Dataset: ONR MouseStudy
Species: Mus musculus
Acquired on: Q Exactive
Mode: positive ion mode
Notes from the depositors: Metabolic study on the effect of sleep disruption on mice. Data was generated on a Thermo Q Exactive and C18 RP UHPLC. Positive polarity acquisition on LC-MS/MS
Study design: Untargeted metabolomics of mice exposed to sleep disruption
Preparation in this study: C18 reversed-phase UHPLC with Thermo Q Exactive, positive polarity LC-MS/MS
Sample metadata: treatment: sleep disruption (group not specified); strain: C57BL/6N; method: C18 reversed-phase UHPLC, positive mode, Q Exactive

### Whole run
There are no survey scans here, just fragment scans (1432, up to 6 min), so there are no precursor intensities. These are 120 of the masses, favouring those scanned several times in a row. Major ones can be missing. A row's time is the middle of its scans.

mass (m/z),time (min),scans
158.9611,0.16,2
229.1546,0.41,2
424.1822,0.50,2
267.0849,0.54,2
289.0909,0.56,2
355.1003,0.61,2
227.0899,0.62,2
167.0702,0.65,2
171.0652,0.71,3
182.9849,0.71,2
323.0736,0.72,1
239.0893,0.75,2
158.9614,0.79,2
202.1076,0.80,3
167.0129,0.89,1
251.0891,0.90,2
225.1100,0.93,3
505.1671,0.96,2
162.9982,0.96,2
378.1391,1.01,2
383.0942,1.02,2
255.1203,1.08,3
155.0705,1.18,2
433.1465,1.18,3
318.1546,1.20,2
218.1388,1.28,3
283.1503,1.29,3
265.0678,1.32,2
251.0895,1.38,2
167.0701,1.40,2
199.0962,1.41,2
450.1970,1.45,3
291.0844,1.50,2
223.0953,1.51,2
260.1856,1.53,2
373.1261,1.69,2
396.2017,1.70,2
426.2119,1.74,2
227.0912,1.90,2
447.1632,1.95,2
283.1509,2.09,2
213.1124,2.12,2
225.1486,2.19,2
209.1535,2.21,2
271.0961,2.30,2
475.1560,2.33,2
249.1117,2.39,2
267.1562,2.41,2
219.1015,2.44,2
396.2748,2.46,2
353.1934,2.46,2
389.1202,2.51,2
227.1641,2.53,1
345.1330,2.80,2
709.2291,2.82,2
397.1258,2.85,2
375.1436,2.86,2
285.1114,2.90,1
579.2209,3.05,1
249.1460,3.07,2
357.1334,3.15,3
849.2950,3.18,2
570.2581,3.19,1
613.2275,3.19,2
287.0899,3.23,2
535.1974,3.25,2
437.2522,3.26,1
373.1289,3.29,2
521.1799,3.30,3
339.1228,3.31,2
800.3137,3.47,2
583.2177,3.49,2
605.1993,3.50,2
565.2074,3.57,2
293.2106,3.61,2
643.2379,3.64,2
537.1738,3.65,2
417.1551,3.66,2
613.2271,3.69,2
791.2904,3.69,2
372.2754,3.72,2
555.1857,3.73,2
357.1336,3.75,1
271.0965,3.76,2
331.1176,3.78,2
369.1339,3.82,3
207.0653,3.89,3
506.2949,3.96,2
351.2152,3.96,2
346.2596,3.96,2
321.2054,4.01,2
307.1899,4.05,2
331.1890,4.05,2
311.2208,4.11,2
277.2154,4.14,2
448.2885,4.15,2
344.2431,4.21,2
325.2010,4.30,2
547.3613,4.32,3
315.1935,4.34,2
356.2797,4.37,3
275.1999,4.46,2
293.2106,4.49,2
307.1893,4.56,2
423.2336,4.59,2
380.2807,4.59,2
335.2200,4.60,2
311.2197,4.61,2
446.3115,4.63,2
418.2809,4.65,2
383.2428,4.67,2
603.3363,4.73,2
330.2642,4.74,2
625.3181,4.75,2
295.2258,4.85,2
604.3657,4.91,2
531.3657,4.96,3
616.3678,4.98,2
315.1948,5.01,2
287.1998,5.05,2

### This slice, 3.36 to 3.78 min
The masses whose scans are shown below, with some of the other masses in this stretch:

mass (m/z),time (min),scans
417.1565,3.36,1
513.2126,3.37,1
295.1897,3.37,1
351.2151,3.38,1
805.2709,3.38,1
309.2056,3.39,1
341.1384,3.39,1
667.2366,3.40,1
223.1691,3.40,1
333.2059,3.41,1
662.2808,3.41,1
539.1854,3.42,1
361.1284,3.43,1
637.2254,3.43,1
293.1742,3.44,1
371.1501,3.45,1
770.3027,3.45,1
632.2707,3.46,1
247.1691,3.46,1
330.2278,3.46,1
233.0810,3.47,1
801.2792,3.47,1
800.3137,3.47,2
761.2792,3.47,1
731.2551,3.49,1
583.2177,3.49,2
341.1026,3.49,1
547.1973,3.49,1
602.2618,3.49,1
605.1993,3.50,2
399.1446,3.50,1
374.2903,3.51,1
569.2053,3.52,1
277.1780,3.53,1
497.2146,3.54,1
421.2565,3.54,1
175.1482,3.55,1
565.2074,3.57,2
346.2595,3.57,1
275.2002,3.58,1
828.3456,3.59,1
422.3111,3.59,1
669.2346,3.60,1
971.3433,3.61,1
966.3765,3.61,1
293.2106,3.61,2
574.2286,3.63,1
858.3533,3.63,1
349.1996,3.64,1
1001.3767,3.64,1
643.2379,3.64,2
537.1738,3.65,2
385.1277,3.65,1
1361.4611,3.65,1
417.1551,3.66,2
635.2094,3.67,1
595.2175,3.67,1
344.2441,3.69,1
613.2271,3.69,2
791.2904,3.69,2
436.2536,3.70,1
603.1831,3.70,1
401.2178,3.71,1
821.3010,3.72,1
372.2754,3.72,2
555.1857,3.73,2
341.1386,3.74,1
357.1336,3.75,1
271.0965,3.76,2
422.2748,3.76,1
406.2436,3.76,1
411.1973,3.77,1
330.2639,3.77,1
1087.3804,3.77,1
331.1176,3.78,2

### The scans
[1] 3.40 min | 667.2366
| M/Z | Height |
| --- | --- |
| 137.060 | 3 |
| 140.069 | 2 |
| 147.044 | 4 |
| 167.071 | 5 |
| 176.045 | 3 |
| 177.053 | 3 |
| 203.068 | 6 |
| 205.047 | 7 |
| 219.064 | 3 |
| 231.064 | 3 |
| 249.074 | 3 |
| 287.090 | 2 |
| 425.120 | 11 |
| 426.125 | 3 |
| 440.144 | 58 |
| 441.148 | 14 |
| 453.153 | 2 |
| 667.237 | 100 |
Tentatively COc1cc(C(O)C(CO)Oc2c(OC)cc(C3OCC4C(c5cc(OC)c(O)c(OC)c5)OCC34)cc2OC)cc(OC)c1O or a related isomer (C33H40O13, [M+Na]+). Confidence 0.52. Class: Furanoid lignans.
Possible structures for C33H40O13 [M+Na]+ (probability): COc1cc(C(O)C(CO)Oc2c(OC)cc(C3OCC4C(c5cc(OC)c(O)c(OC)c5)OCC34)cc2OC)cc(OC)c1O, p=0.32; COc1cc(C2OCC3C(c4cc(OC)c(OC(CO)C(O)c5ccc(OC)c(O)c5OC)c(OC)c4)OCC23)cc(OC)c1O, p=0.21; not listed, p=0.47
Fragment ions: 137.060: C8H9O2+; 147.044: C9H7O2+; 167.071: C9H11O3+; 177.053: C8H10NaO3+; 203.068: C10H12NaO3+; 205.047: C9H10NaO4+; 219.064: C10H12NaO4+; 231.064: C11H12NaO4+; 249.074: C11H14NaO5+; 425.120: C21H22NaO8+; 440.144: C22H25NaO8+•; 667.237: precursor

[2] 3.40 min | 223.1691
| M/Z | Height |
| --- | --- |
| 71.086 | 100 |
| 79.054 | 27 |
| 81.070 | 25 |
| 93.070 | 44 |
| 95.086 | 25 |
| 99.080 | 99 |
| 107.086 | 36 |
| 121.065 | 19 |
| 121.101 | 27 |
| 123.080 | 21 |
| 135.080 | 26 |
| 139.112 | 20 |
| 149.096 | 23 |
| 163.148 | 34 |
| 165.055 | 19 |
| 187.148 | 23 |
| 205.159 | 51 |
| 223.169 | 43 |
Ion formula C14H23O2+; adduct and structure open. Confidence 0.99.
Fragment ions: 71.086: C5H11+; 79.054: C6H7+; 81.070: C6H9+; 93.070: C7H9+; 95.086: C7H11+; 99.080: C6H11O+; 107.086: C8H11+; 121.065: C8H9O+; 121.101: C9H13+; 123.080: C8H11O+; 135.080: C9H11O+ (C5H12O lost); 139.112: C9H15O+ (C5H8O lost); 149.096: C10H13O+ (C4H10O lost); 163.148: C12H19+ (C2H4O2 lost); 187.148: C14H19+ (2 H2O lost); 205.159: C14H21O+ (H2O lost); 223.169: precursor

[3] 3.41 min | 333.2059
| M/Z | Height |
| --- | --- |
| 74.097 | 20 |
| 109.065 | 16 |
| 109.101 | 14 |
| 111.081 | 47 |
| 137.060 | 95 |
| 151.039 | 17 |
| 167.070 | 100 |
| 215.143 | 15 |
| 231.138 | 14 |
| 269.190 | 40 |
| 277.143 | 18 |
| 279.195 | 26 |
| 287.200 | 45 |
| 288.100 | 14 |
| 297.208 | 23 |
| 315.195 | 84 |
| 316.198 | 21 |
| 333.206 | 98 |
Ion formula C20H29O4+; adduct and structure open. Confidence 1.00.
Fragment ions: 109.065: C7H9O+; 109.101: C8H13+; 111.081: C7H11O+; 137.060: C8H9O2+; 151.039: C8H7O3+; 167.070: C9H11O3+; 215.143: C15H19O+; 231.138: C15H19O2+; 269.190: C19H25O+ (CH2O2 + H2O lost); 277.143: C16H21O4+ (C4H8 lost); 279.195: C17H27O3+ (C3H2O lost); 287.200: C19H27O2+ (CH2O2 lost); 315.195: C20H27O3+ (H2O lost); 333.206: precursor

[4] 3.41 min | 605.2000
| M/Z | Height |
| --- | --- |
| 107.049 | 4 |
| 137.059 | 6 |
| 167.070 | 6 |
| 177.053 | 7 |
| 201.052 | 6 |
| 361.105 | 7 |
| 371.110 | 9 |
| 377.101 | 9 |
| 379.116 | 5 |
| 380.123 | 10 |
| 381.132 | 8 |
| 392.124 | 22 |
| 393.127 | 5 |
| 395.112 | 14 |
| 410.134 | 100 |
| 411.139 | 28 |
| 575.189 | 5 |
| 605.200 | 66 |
Likely formula C31H34O11 ([M+Na]+, ion C31H34NaO11+). Confidence 0.97. Class: 2-arylbenzofuran flavonoids.
Possible structures for C31H34O11 [M+Na]+ (probability): COc1cc(C(=O)C(CO)Oc2c(OC)cc(C3Oc4c(OC)cc(C=CCO)cc4C3CO)cc2OC)ccc1O (in silico), p=0.18; not listed, p=0.82
Fragment ions: 107.049: C7H7O+; 137.059: C8H9O2+; 167.070: C9H11O3+; 177.053: C8H10NaO3+; 201.052: C10H10NaO3+; 361.105: C20H18NaO5+; 371.110: C18H20NaO7+; 575.189: C30H32NaO10+ (CH2O lost); 605.200: precursor

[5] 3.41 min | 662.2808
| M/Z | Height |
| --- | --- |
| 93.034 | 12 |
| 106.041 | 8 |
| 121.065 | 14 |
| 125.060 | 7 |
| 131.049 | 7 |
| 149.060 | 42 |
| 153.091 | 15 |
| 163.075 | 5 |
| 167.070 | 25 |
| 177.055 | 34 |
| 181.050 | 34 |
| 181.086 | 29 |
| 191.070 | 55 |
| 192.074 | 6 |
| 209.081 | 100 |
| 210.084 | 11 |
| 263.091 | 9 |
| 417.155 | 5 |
Comes out with scan 1, and together they fit one molecule, C33H40O13, as [M+Na]+ there and [M+NH4]+ here. That would make the ion C33H44NO13+.
Fragment ions: 93.034: C6H5O+; 121.065: C8H9O+; 125.060: C7H9O2+; 131.049: C9H7O+; 149.060: C9H9O2+; 153.091: C9H13O2+; 163.075: C10H11O2+; 167.070: C9H11O3+; 177.055: C10H9O3+; 181.050: C9H9O4+; 181.086: C10H13O3+; 191.070: C11H11O3+; 209.081: C11H13O4+; 263.091: C14H15O5+; 417.155: C22H25O8+

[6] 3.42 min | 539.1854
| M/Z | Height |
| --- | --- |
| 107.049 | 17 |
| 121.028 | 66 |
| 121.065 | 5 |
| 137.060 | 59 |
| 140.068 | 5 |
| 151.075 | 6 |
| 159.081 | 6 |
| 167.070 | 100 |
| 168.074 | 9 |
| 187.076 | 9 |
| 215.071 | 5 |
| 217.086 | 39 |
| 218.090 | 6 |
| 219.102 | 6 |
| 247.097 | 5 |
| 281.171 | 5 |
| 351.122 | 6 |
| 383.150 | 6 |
By mass alone: 107.049 C7H7O+. Formula candidates: C24H31N2O12+ 0.13.

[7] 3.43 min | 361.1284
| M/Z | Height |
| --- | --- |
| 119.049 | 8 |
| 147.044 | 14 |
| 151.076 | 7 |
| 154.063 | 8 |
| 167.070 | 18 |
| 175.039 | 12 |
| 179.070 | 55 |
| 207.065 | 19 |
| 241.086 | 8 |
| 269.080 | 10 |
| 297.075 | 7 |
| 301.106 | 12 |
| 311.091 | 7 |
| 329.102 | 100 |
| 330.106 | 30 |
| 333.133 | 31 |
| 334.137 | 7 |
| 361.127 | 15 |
Likely formula C19H20O7 ([M+H]+, ion C19H21O7+). Confidence 0.73.
Fragment ions: 119.049: C8H7O+; 147.044: C9H7O2+; 151.076: C9H11O2+; 167.070: C9H11O3+; 175.039: C10H7O3+; 179.070: C10H11O3+; 207.065: C11H11O4+; 241.086: C15H13O3+; 269.080: C16H13O4+ (C3H8O3 lost); 297.075: C17H13O5+; 301.106: C17H17O5+ (C2H4O2 lost); 311.091: C18H15O5+; 329.102: C18H17O6+ (CH4O lost); 333.133: C18H21O6+ (CO lost); 361.127: precursor

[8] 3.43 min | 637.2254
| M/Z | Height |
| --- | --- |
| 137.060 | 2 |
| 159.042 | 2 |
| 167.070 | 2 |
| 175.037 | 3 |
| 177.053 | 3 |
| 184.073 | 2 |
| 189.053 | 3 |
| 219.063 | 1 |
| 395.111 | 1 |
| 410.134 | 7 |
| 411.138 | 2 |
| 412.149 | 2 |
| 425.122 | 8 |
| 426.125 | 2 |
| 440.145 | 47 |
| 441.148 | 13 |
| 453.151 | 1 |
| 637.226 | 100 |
Tentatively buddlenol C, COc1cc(C(O)C(CO)Oc2c(OC)cc(C3OCC4C(c5cc(OC)c(O)c(OC)c5)OCC34)cc2OC)ccc1O or a related isomer (C32H38O12, [M+Na]+). Confidence 0.52. Class: Furanoid lignans.
Possible structures for C32H38O12 [M+Na]+ (probability): buddlenol C, COc1cc(C(O)C(CO)Oc2c(OC)cc(C3OCC4C(c5cc(OC)c(O)c(OC)c5)OCC34)cc2OC)ccc1O, p=0.16; COc1cc(C2OCC3C(c4cc(OC)c(OC(CO)C(O)c5cccc(O)c5OC)c(OC)c4)OCC23)cc(OC)c1O, p=0.07; COc1cc(C(O)C(OC)Oc2c(OC)cc(C3OCC4C(c5cc(OC)c(O)c(OC)c5)OCC34)cc2OC)ccc1O, p=0.04; not listed, p=0.73
Fragment ions: 137.060: C8H9O2+; 159.042: C8H8NaO2+; 167.070: C9H11O3+; 175.037: C8H8NaO3+; 177.053: C8H10NaO3+; 189.053: C9H10NaO3+; 637.226: precursor

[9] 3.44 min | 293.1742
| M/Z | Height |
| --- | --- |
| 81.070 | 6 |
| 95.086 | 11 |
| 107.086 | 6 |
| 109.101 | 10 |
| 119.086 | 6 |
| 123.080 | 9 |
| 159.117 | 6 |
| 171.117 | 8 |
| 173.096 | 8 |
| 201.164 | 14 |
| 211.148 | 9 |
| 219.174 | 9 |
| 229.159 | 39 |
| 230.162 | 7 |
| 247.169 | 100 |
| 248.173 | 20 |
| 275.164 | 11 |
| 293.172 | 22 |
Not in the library, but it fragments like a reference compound (CC(C(=O)O)=C1CCC2(C)CCC(O)C(C)C2C1=O) offset by +26.0157 = +C2H2. 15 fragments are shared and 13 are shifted. So [M+H]+ of C17H24O4. Suggests C2H2 more (two carbons and a double bond). The scaffold is a hypothesis.
Fragment ions: 81.070: C6H9+; 95.086: C7H11+; 107.086: C8H11+; 109.101: C8H13+; 119.086: C9H11+; 123.080: C8H11O+; 159.117: C12H15+; 171.117: C13H15+; 173.096: C12H13O+; 201.164: C15H21+ (C2H4O4 lost); 211.148: C16H19+; 219.174: C15H23O+ (C2H2O3 lost); 229.159: C16H21O+ (CH2O2 + H2O lost); 247.169: C16H23O2+ (CH2O2 lost); 275.164: C17H23O3+ (H2O lost); 293.172: precursor

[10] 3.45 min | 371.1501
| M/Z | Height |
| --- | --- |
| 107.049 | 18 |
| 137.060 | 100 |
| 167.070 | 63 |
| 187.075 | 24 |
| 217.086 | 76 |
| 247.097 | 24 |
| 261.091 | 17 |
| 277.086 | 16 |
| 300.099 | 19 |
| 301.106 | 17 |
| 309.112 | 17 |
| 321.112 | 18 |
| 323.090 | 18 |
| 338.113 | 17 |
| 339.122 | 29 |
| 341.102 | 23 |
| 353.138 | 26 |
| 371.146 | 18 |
[M+H-H2O]+ of C21H24O7; best candidate, uncertain: Medioresil, COc1cc(C2OCC3C(c4cc(OC)c(O)c(OC)c4)OCC23)ccc1O. Confidence 0.56.
Possible structures for C21H24O7 [M+H-H2O]+ (probability): Medioresil, COc1cc(C2OCC3C(c4cc(OC)c(O)c(OC)c4)OCC23)ccc1O, p=0.56; not listed, p=0.44
Fragment ions: 107.049: C7H7O+; 137.060: C8H9O2+; 167.070: C9H11O3+; 187.075: C12H11O2+; 217.086: C13H13O3+; 247.097: C14H15O4+; 261.091: C18H13O2+; 277.086: C18H13O3+; 300.099: C17H16O5+•; 301.106: C17H17O5+ (C4H6O lost); 309.112: C19H17O4+ (C2H6O2 lost); 321.112: C20H17O4+; 323.090: C19H15O5+; 339.122: C20H19O5+ (CH4O lost); 341.102: C19H17O6+ (C2H6 lost); 353.138: C21H21O5+ (H2O lost); 371.146: precursor

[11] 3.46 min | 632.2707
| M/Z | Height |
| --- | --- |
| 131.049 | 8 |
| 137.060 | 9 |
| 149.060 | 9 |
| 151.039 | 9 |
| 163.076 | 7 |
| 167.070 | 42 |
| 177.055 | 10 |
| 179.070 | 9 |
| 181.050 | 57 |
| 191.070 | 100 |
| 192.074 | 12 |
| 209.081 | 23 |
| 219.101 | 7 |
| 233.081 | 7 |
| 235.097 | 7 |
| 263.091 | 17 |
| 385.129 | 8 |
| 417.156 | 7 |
Comes out with scan 8, and the two masses fit one molecule, C32H38O12, as [M+Na]+ there and [M+NH4]+ here. Tentatively buddlenol C, COc1cc(C(O)C(CO)Oc2c(OC)cc(C3OCC4C(c5cc(OC)c(O)c(OC)c5)OCC34)cc2OC)ccc1O or a related isomer (C32H38O12, [M+NH4]+). Confidence 0.52. Class: Furanoid lignans.
Fragment ions: 131.049: C9H7O+; 137.060: C8H9O2+; 149.060: C9H9O2+; 151.039: C8H7O3+; 163.076: C10H11O2+; 167.070: C9H11O3+; 177.055: C10H9O3+; 179.070: C10H11O3+; 181.050: C9H9O4+; 191.070: C11H11O3+; 209.081: C11H13O4+; 219.101: C13H15O3+; 233.081: C13H13O4+; 235.097: C13H15O4+; 263.091: C14H15O5+; 385.129: C21H21O7+; 417.156: C22H25O8+

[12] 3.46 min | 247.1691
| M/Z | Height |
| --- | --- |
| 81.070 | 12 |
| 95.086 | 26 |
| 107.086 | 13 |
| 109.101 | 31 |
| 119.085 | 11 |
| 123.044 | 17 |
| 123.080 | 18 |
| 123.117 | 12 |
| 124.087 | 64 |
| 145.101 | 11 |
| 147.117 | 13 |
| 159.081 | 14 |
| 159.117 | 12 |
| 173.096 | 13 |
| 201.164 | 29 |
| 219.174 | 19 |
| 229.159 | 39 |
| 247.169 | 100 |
Ion formula C16H23O2+; adduct and structure open. Confidence 1.00.
Fragment ions: 81.070: C6H9+; 95.086: C7H11+; 107.086: C8H11+; 109.101: C8H13+; 119.085: C9H11+; 123.044: C7H7O2+; 123.080: C8H11O+; 123.117: C9H15+; 145.101: C11H13+; 147.117: C11H15+; 159.081: C11H11O+ (C5H12O lost); 159.117: C12H15+ (C4H8O2 lost); 173.096: C12H13O+ (C4H10O lost); 201.164: C15H21+ (CH2O2 lost); 219.174: C15H23O+ (CO lost); 229.159: C16H21O+ (H2O lost); 247.169: precursor

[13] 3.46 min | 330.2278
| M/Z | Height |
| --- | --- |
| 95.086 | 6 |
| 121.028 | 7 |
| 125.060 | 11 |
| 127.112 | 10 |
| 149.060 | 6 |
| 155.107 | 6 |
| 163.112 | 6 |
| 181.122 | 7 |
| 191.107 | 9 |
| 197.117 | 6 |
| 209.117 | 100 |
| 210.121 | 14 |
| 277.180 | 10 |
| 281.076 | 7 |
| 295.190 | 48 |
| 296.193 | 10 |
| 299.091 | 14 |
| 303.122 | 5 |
Likely formula C17H28O5 ([M+NH4]+, ion C17H32NO5+). Some main peaks are unassigned, so the spectrum may be mixed.

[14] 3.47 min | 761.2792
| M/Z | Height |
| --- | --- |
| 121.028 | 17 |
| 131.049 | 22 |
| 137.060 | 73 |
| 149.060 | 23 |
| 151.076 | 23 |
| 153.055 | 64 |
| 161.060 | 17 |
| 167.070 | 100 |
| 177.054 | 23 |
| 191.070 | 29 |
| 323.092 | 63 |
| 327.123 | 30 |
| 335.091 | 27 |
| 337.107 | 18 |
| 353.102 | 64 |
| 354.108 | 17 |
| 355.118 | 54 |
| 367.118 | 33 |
Tentative composition C41H45O14+. Confidence 0.78.
Fragment ions: 121.028: C7H5O2+; 131.049: C9H7O+; 137.060: C8H9O2+; 149.060: C9H9O2+; 151.076: C9H11O2+; 153.055: C8H9O3+; 161.060: C10H9O2+; 167.070: C9H11O3+; 177.054: C10H9O3+; 191.070: C11H11O3+; 323.092: C19H15O5+; 327.123: C19H19O5+; 335.091: C20H15O5+; 337.107: C20H17O5+; 353.102: C20H17O6+; 355.118: C20H19O6+; 367.118: C21H19O6+

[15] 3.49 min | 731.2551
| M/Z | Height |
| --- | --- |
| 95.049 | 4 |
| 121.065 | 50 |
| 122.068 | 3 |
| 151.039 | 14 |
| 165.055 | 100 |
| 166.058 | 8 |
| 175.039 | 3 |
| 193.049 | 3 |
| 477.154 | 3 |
Tentative composition C36H43O16+. Confidence 0.69.
Fragment ions: 95.049: C6H7O+; 121.065: C8H9O+; 151.039: C8H7O3+; 165.055: C9H9O3+

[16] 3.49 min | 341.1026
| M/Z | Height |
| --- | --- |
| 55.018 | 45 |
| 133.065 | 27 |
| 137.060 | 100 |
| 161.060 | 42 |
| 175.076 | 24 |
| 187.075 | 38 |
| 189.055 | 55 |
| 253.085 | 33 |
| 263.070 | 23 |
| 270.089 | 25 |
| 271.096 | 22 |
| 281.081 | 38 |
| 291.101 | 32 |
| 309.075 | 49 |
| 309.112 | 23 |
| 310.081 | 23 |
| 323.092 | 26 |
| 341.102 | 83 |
Ion formula C19H17O6+; adduct and structure open. Confidence 1.00.
Fragment ions: 55.018: C3H3O+; 133.065: C9H9O+; 137.060: C8H9O2+; 161.060: C10H9O2+; 175.076: C11H11O2+; 187.075: C12H11O2+; 189.055: C11H9O3+; 253.085: C16H13O3+ (C3H4O3 lost); 263.070: C17H11O3+ (C2H6O3 lost); 270.089: C16H14O4+•; 271.096: C16H15O4+ (C3H2O2 lost); 281.081: C17H13O4+ (C2H4O2 lost); 309.075: C18H13O5+ (CH4O lost); 323.092: C19H15O5+ (H2O lost); 341.102: precursor

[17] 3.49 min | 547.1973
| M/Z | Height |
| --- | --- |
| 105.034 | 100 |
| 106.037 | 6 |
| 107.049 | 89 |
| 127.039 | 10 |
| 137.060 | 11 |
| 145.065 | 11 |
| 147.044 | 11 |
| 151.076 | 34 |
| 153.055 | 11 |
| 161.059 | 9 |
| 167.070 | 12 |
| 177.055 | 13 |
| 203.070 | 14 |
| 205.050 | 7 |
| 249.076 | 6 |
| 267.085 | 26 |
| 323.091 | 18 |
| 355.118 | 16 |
By mass alone: 153.055 C8H9O3+, 127.039 C6H7O3+, 107.049 C7H7O+. Formula candidates: C31H31O9+ 0.31.

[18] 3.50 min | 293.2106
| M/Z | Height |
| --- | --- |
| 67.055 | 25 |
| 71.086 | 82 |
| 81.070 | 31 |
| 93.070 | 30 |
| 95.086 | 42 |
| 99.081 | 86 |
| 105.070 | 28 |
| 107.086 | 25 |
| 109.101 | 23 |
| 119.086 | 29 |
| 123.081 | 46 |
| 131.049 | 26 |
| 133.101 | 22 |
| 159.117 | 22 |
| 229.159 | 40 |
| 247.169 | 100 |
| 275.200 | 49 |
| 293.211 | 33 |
Ion formula C18H29O3+; adduct and structure open. Confidence 1.00.
Fragment ions: 67.055: C5H7+; 71.086: C5H11+; 81.070: C6H9+; 93.070: C7H9+; 95.086: C7H11+; 99.081: C6H11O+; 105.070: C8H9+; 107.086: C8H11+; 109.101: C8H13+; 119.086: C9H11+; 123.081: C8H11O+; 131.049: C9H7O+; 133.101: C10H13+; 159.117: C12H15+; 229.159: C16H21O+; 247.169: C16H23O2+ (C2H6O lost); 275.200: C18H27O2+ (H2O lost); 293.211: precursor

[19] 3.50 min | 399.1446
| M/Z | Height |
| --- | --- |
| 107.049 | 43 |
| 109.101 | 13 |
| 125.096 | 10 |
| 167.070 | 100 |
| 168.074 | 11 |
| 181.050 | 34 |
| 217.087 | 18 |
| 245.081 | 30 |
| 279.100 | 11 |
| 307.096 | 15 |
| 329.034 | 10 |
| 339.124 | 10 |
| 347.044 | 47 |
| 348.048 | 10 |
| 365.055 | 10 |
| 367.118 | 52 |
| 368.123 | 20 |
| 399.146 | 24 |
Probably not a sample metabolite as such: calcium adduct ion, CaC16H27N2O7+. Confidence 0.52.

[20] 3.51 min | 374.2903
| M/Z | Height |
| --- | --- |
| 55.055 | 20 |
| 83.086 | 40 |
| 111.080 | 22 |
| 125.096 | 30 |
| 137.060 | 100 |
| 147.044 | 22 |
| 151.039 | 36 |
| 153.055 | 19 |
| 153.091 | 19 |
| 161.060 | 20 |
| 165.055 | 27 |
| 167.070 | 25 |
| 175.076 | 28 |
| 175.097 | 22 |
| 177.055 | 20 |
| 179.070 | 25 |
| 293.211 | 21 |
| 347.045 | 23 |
Tentative composition C20H40NO5+. A better scan would help confirm this. Confidence 0.67.
Fragment ions: 55.055: C4H7+; 83.086: C6H11+; 111.080: C7H11O+; 125.096: C8H13O+; 137.060: C8H9O2+; 147.044: C9H7O2+; 151.039: C8H7O3+; 153.055: C8H9O3+; 153.091: C9H13O2+; 161.060: C10H9O2+; 165.055: C9H9O3+; 167.070: C9H11O3+; 175.076: C11H11O2+; 175.097: C8H15O4+; 179.070: C10H11O3+; 293.211: C18H29O3+

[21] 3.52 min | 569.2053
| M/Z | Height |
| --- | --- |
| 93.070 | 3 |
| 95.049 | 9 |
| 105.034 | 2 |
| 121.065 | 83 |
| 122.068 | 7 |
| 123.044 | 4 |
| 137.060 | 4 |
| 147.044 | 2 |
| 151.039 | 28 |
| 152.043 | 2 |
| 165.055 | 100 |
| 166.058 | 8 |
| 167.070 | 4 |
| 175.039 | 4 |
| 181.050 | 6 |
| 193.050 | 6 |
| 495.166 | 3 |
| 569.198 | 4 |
Tentative composition C30H33O11+. Confidence 0.82.
Fragment ions: 95.049: C6H7O+; 121.065: C8H9O+; 123.044: C7H7O2+; 137.060: C8H9O2+; 151.039: C8H7O3+; 165.055: C9H9O3+; 181.050: C9H9O4+; 193.050: C10H9O4+; 569.198: precursor

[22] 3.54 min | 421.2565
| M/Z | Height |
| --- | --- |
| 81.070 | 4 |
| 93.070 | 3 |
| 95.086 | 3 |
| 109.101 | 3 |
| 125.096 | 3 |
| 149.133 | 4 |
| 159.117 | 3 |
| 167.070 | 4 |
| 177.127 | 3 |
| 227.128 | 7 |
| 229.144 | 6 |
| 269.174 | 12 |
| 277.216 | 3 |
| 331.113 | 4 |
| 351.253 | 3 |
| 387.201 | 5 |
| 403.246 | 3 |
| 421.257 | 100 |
Tentative composition C24H37O6+. A better scan would help confirm this. Confidence 0.66.
Fragment ions: 81.070: C6H9+; 93.070: C7H9+; 95.086: C7H11+; 109.101: C8H13+; 125.096: C8H13O+; 149.133: C11H17+; 159.117: C12H15+; 167.070: C9H11O3+; 177.127: C12H17O+; 227.128: C12H19O4+; 229.144: C12H21O4+; 269.174: C15H25O4+; 277.216: C18H29O2+; 351.253: C21H35O4+ (C3H2O2 lost); 421.257: precursor

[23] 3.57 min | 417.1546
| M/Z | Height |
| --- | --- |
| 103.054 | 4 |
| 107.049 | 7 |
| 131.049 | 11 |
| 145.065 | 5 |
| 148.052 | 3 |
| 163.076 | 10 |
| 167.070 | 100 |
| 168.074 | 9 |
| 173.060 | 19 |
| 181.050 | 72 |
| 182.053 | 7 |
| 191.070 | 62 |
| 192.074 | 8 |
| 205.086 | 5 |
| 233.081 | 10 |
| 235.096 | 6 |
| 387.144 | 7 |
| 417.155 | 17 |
Ion formula C22H25O8+; adduct and structure open. Confidence 1.00. Class: Furanoid lignans.
Fragment ions: 103.054: C8H7+; 107.049: C7H7O+; 131.049: C9H7O+; 145.065: C10H9O+; 163.076: C10H11O2+; 167.070: C9H11O3+; 173.060: C11H9O2+; 181.050: C9H9O4+; 191.070: C11H11O3+; 205.086: C12H13O3+; 233.081: C13H13O4+; 235.096: C13H15O4+; 387.144: C21H23O7+ (CH2O lost); 417.155: precursor

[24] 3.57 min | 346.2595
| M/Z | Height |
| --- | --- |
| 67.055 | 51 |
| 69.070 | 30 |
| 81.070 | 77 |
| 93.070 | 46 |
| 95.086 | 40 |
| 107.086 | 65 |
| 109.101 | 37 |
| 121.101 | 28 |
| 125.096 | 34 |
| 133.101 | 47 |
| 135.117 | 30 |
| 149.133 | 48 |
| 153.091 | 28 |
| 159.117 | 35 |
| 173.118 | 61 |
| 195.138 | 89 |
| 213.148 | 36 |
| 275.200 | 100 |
Likely formula C18H32O5 ([M+NH4]+, ion C18H36NO5+). Confidence 0.97. Class: Fatty Acyls.
Fragment ions: 67.055: C5H7+; 69.070: C5H9+; 81.070: C6H9+; 93.070: C7H9+; 95.086: C7H11+; 107.086: C8H11+; 109.101: C8H13+; 121.101: C9H13+; 125.096: C8H13O+; 133.101: C10H13+; 135.117: C10H15+; 149.133: C11H17+; 153.091: C9H13O2+; 159.117: C12H15+; 173.118: C9H17O3+; 213.148: C12H21O3+; 275.200: C18H27O2+

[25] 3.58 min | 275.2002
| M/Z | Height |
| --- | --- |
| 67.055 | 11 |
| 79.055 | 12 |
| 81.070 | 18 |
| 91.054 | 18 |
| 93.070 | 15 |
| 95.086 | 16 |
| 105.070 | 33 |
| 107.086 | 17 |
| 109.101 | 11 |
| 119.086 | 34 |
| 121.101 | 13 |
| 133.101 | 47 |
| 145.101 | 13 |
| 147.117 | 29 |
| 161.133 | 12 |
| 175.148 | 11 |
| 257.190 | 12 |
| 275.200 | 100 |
Ion formula C18H27O2+; adduct and structure open. Confidence 1.00. Class: Fatty Acyls.
Fragment ions: 67.055: C5H7+; 79.055: C6H7+; 81.070: C6H9+; 91.054: C7H7+; 93.070: C7H9+; 95.086: C7H11+; 105.070: C8H9+; 107.086: C8H11+; 109.101: C8H13+; 119.086: C9H11+; 121.101: C9H13+; 133.101: C10H13+; 145.101: C11H13+; 147.117: C11H15+; 161.133: C12H17+; 175.148: C13H19+; 257.190: C18H25O+ (H2O lost); 275.200: precursor

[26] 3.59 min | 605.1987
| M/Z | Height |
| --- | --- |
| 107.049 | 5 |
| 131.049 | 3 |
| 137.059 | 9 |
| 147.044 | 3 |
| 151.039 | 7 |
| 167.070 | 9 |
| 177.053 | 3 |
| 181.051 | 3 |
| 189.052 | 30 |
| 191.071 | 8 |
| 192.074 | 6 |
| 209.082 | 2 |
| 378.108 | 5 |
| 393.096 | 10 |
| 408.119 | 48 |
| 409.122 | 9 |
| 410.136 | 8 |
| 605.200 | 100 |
Likely formula C31H34O11 ([M+Na]+, ion C31H34NaO11+). Confidence 0.90. Class: 2-arylbenzofuran flavonoids.
Possible structures for C31H34O11 [M+Na]+ (probability): buddlenol A, COc1cc(C(O)C(CO)Oc2c(OC)cc(C3Oc4c(OC)cc(C=CC=O)cc4C3CO)cc2OC)ccc1O, p=0.48; not listed, p=0.52
Fragment ions: 107.049: C7H7O+; 131.049: C9H7O+; 137.059: C8H9O2+; 147.044: C9H7O2+; 151.039: C8H7O3+; 167.070: C9H11O3+; 177.053: C8H10NaO3+; 189.052: C9H10NaO3+; 191.071: C11H11O3+; 209.082: C11H13O4+; 605.200: precursor

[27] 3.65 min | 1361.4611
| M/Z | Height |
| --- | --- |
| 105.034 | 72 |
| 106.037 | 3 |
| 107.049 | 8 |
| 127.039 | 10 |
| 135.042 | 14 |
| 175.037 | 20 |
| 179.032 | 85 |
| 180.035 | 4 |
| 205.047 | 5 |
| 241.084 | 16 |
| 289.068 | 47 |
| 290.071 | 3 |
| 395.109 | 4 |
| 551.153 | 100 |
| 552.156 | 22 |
By mass alone: 127.039 C6H7O3+, 107.049 C7H7O+.

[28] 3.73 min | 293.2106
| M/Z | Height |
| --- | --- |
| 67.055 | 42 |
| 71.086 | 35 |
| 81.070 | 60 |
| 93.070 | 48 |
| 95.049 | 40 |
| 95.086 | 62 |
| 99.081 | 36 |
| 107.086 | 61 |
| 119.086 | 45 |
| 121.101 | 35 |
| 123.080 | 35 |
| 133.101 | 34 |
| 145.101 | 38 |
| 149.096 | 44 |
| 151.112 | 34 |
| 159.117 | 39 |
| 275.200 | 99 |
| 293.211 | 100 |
Ion formula C18H29O3+; adduct and structure open. Confidence 1.00. Class: Fatty Acyls.
Fragment ions: 67.055: C5H7+; 71.086: C5H11+; 81.070: C6H9+; 93.070: C7H9+; 95.049: C6H7O+; 95.086: C7H11+; 99.081: C6H11O+; 107.086: C8H11+; 119.086: C9H11+; 121.101: C9H13+; 123.080: C8H11O+; 133.101: C10H13+; 145.101: C11H13+; 149.096: C10H13O+; 151.112: C10H15O+; 159.117: C12H15+; 275.200: C18H27O2+ (H2O lost); 293.211: precursor

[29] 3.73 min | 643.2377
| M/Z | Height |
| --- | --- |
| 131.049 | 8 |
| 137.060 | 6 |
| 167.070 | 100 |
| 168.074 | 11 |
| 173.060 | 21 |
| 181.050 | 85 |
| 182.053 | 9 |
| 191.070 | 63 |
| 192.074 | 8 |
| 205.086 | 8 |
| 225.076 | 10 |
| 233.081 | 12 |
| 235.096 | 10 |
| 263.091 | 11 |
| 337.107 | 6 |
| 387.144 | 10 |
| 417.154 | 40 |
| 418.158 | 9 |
Likely formula C33H38O13 ([M+H]+, ion C33H39O13+). Confidence 0.89. Class: Furanoid lignans.
Fragment ions: 131.049: C9H7O+; 137.060: C8H9O2+; 167.070: C9H11O3+; 173.060: C11H9O2+; 181.050: C9H9O4+; 191.070: C11H11O3+; 205.086: C12H13O3+; 225.076: C11H13O5+; 233.081: C13H13O4+; 235.096: C13H15O4+; 263.091: C14H15O5+; 337.107: C20H17O5+; 387.144: C21H23O7+; 417.154: C22H25O8+

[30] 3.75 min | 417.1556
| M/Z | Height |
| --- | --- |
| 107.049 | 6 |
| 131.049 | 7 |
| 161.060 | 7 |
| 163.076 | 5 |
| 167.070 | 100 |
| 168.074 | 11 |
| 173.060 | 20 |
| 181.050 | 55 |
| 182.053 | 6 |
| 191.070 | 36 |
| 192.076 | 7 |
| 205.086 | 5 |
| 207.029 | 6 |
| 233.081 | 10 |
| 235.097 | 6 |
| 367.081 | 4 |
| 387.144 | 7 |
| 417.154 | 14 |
Ion formula C22H25O8+; adduct and structure open. Confidence 1.00. Class: Furanoid lignans.
Fragment ions: 107.049: C7H7O+; 131.049: C9H7O+; 161.060: C10H9O2+; 163.076: C10H11O2+; 167.070: C9H11O3+; 173.060: C11H9O2+; 181.050: C9H9O4+; 191.070: C11H11O3+; 205.086: C12H13O3+; 207.029: C10H7O5+; 233.081: C13H13O4+; 235.097: C13H15O4+; 387.144: C21H23O7+ (CH2O lost); 417.154: precursor

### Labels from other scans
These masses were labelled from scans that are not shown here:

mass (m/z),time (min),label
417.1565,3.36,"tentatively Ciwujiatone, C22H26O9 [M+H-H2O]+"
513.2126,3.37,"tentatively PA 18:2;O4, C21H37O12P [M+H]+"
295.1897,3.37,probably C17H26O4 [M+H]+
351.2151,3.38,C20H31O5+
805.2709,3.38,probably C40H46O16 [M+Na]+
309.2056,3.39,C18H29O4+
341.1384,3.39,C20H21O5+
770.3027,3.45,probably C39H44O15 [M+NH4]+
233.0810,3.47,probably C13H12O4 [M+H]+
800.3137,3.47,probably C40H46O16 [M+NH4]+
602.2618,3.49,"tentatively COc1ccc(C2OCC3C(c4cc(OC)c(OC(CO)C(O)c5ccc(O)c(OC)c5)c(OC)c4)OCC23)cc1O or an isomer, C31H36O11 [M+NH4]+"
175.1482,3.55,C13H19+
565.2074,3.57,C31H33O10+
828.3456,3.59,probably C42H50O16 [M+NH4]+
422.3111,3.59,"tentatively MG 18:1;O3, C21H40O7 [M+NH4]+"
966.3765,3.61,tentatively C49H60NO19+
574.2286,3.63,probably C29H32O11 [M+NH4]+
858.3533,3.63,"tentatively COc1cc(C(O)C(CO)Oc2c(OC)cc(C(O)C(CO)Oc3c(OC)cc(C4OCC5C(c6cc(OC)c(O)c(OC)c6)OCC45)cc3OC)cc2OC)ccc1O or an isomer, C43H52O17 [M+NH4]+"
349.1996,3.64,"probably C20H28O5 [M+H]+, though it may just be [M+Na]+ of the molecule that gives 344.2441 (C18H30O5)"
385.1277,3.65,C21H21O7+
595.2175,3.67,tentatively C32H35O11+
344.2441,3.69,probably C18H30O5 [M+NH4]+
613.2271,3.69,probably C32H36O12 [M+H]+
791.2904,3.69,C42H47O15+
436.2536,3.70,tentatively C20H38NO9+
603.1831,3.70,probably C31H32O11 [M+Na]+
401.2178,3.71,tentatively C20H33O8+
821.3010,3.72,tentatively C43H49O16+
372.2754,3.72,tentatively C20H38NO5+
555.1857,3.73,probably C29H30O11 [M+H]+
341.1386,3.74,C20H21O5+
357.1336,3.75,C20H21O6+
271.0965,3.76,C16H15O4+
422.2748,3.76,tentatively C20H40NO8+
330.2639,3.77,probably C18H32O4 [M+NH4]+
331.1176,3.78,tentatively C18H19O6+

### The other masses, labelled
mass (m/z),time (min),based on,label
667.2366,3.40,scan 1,"tentatively COc1cc(C(O)C(CO)Oc2c(OC)cc(C3OCC4C(c5cc(OC)c(O)c(OC)c5)OCC34)cc2OC)cc(OC)c1O or an isomer, C33H40O13 [M+Na]+"
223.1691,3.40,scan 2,C14H23O2+
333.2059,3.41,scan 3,C20H29O4+
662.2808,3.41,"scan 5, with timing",probably [M+NH4]+ of the molecule that gives 667.2366 (C33H40O13)
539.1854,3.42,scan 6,unknown
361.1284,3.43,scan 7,probably C19H20O7 [M+H]+
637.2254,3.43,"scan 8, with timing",probably [M+Na]+ of the molecule that gives 632.2707 (tentatively buddlenol C or an isomer)
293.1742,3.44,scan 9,probably C17H24O4 [M+H]+
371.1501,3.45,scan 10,"tentatively Medioresil, C21H24O7 [M+H-H2O]+"
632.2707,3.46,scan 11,"tentatively buddlenol C or an isomer, C32H38O12 [M+NH4]+"
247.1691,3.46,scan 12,C16H23O2+
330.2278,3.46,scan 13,probably C17H28O5 [M+NH4]+ (the spectrum may be mixed)
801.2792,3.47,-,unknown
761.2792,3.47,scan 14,tentatively C41H45O14+
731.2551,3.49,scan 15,tentatively C36H43O16+
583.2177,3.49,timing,probably [M+H]+ of the molecule that gives 605.1993 (C31H34O11)
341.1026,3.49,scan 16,C19H17O6+
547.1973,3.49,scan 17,unknown
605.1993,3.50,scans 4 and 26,probably C31H34O11 [M+Na]+
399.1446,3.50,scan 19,probably a calcium adduct ion
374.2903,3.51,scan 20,tentatively C20H40NO5+
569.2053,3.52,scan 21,tentatively C30H33O11+
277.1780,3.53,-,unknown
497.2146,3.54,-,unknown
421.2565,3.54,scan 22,tentatively C24H37O6+
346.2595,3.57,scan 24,probably C18H32O5 [M+NH4]+
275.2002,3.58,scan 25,C18H27O2+
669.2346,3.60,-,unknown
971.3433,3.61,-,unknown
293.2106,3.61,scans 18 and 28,C18H29O3+
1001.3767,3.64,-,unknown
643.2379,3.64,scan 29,probably C33H38O13 [M+H]+
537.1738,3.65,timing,probably [M+H-H2O]+ of the molecule that gives 555.1857 (C29H30O11)
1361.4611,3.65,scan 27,unknown
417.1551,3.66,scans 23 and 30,C22H25O8+
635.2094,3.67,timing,probably [M+Na]+ of the molecule that gives 613.2271 (C32H36O12)
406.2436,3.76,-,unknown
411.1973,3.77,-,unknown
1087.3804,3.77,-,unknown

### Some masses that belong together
- At 3.40 min, 2 masses probably come from one molecule, tentatively COc1cc(C(O)C(CO)Oc2c(OC)cc(C3OCC4C(c5cc(OC)c(O)c(OC)c5)OCC34)cc2OC)cc(OC)c1O or an isomer (C33H40O13): 667.2366 [M+Na]+ and 662.2808 [M+NH4]+.
- At 3.46 min, 2 masses probably come from one molecule, tentatively buddlenol C or an isomer (C32H38O12): 632.2707 [M+NH4]+ and 637.2254 [M+Na]+.
- At 3.50 min, 2 masses probably come from one molecule, C31H34O11: 605.1993 [M+Na]+ and 583.2177 [M+H]+.
- At 3.69 min, 2 masses probably come from one molecule, C32H36O12: 613.2271 [M+H]+ and 635.2094 [M+Na]+.
- At 3.73 min, 2 masses probably come from one molecule, C29H30O11: 555.1857 [M+H]+ and 537.1738 [M+H-H2O]+.